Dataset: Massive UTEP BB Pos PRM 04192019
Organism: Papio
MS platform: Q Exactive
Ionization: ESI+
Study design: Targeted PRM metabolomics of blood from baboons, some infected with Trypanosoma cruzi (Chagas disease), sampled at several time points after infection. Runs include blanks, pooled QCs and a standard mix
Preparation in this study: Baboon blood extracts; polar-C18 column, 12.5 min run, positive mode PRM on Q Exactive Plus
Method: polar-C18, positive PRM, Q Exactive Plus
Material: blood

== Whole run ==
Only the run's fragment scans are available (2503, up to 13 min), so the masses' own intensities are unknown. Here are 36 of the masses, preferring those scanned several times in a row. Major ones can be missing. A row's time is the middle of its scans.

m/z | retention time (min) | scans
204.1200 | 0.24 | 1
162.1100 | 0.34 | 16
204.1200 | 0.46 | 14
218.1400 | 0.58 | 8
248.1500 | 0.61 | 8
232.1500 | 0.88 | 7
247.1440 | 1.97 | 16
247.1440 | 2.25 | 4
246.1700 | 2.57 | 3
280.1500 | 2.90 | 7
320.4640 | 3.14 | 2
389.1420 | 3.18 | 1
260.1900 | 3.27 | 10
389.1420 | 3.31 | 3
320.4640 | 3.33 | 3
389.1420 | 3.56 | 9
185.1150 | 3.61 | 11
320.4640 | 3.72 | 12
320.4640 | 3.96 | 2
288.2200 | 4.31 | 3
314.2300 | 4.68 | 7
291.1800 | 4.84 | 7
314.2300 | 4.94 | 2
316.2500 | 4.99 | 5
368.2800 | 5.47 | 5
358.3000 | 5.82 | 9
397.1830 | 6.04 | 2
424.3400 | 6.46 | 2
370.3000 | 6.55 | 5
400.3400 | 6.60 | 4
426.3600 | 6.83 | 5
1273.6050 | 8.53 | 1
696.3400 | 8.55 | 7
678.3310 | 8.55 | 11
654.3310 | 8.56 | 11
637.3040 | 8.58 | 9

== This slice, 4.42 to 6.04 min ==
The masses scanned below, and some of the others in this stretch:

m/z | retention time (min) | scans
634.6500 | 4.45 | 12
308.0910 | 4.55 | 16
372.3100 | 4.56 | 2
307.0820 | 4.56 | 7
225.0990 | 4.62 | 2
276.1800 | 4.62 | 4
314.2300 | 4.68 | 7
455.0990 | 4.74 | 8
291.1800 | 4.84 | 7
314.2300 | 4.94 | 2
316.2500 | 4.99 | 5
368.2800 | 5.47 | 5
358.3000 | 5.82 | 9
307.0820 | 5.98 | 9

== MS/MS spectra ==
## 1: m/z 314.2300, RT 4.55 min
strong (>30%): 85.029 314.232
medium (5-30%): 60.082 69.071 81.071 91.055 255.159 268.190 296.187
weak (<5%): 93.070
Tentative composition C17H32NO4+.
Fragment ions: 60.082 = C3H10N+; 69.071 = C5H9+; 81.071 = C6H9+; 85.029 = C4H5O2+; 91.055 = C7H7+; 93.070 = C7H9+; 255.159 = C14H23O4+; 268.190 = C15H26NO3+; 314.232 = C17H32NO4+ (precursor)

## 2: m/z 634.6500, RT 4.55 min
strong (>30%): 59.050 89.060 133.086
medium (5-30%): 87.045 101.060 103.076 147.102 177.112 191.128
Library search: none. No formula scored well. Low-mass fragments fit 89.060 C4H9O2+, 87.045 C4H7O2+, 59.050 C3H7O+.

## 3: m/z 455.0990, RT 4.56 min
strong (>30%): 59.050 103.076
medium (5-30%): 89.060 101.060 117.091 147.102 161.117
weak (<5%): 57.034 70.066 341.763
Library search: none. No formula scored well. Low-mass fragments fit 89.060 C4H9O2+, 59.050 C3H7O+.

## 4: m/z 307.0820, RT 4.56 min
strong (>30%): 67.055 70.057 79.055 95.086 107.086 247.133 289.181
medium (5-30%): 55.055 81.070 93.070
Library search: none. No formula scored well. Low-mass fragments fit 107.086 C8H11+, 95.086 C7H11+, 93.070 C7H9+, 81.070 C6H9+, 79.055 C6H7+, 67.055 C5H7+, 55.055 C4H7+.

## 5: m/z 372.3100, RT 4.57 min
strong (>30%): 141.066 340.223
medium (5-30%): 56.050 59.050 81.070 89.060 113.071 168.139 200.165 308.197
Tentative composition C21H42NO4+. This scan alone may not settle the call.

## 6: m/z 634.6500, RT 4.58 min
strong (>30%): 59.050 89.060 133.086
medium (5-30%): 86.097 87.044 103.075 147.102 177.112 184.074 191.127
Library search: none. No formula scored well. Low-mass fragments fit 89.060 C4H9O2+, 87.044 C4H7O2+, 86.097 C5H12N+, 59.050 C3H7O+.

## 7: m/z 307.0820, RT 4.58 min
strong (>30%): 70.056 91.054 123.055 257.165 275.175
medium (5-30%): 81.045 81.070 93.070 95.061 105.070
Tentative composition C16H11N4O3+. The call may need more than this one scan.

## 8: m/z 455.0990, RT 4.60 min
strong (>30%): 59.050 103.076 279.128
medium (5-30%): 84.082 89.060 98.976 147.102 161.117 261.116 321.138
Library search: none. No formula scored well. Low-mass fragments fit 89.060 C4H9O2+, 84.082 C5H10N+, 59.050 C3H7O+.

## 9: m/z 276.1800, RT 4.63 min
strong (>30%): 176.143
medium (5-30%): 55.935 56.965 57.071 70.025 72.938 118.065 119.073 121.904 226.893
Tentative composition C13H26NO5+. This scan alone may not settle the call.
Fragment ions: 57.071 = C4H9+; 118.065 = C8H8N+; 176.143 = C12H18N+

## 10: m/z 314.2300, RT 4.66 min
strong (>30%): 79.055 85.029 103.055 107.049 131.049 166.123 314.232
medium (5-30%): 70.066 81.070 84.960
Tentative composition C17H32NO4+. This scan alone may not settle the call.
Fragment ions: 70.066 = C4H8N+; 79.055 = C6H7+; 81.070 = C6H9+; 85.029 = C4H5O2+; 103.055 = C8H7+; 107.049 = C7H7O+; 131.049 = C9H7O+; 166.123 = C10H16NO+; 314.232 = C17H32NO4+ (precursor)

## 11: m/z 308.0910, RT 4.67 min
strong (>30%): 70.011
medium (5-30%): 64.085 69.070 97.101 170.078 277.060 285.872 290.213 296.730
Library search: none. No formula scored well. Low-mass fragments fit 97.101 C7H13+, 69.070 C5H9+.

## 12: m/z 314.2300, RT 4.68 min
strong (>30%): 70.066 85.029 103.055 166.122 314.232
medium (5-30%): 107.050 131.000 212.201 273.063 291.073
Tentative composition C17H32NO4+.
Fragment ions: 70.066 = C4H8N+; 85.029 = C4H5O2+; 103.055 = C8H7+; 107.050 = C7H7O+; 166.122 = C10H16NO+; 212.201 = C13H26NO+; 314.232 = C17H32NO4+ (precursor)

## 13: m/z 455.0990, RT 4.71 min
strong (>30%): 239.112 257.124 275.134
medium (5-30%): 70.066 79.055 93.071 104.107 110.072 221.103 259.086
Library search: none. Tentative formulas, best first: C17H20N4O9P+ 0.10. Low-mass fragments fit 104.107 C5H14NO+, 93.071 C7H9+, 79.055 C6H7+, 70.066 C4H8N+.

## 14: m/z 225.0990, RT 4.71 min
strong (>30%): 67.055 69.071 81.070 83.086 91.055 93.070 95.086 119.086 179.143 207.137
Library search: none. No formula scored well. Low-mass fragments fit 119.086 C9H11+, 95.086 C7H11+, 93.070 C7H9+, 91.055 C7H7+, 83.086 C6H11+, 81.070 C6H9+, 69.071 C5H9+, 67.055 C5H7+.

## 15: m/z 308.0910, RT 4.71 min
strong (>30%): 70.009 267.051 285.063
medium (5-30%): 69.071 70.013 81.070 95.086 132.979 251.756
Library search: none. No formula scored well. Low-mass fragments fit 95.086 C7H11+, 81.070 C6H9+, 69.071 C5H9+.

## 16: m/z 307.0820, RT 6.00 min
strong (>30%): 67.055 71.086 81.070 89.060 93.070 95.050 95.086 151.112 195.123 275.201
Tentative composition C15H15O7+. The call may need more than this one scan.

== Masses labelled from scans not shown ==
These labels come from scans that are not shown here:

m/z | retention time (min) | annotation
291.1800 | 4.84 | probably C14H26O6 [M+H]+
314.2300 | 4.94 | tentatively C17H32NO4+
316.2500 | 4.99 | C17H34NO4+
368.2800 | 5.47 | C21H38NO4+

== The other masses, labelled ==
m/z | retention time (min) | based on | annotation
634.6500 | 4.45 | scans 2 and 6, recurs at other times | unknown (perhaps background, or a peak's tail)
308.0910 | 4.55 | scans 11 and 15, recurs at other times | unknown (perhaps background, or a peak's tail)
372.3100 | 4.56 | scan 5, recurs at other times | tentatively C21H42NO4+ (perhaps background, or a peak's tail)
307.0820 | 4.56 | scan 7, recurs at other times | tentatively C16H11N4O3+ (perhaps background, or a peak's tail)
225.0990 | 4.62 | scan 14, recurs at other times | unknown (perhaps background, or a peak's tail)
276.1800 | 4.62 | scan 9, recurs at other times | tentatively C13H26NO5+ (perhaps background, or a peak's tail)
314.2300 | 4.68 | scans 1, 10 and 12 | tentatively C17H32NO4+
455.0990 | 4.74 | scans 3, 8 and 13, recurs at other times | unknown (perhaps background, or a peak's tail)
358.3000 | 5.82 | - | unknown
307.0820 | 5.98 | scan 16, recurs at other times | tentatively C15H15O7+ (perhaps background, or a peak's tail)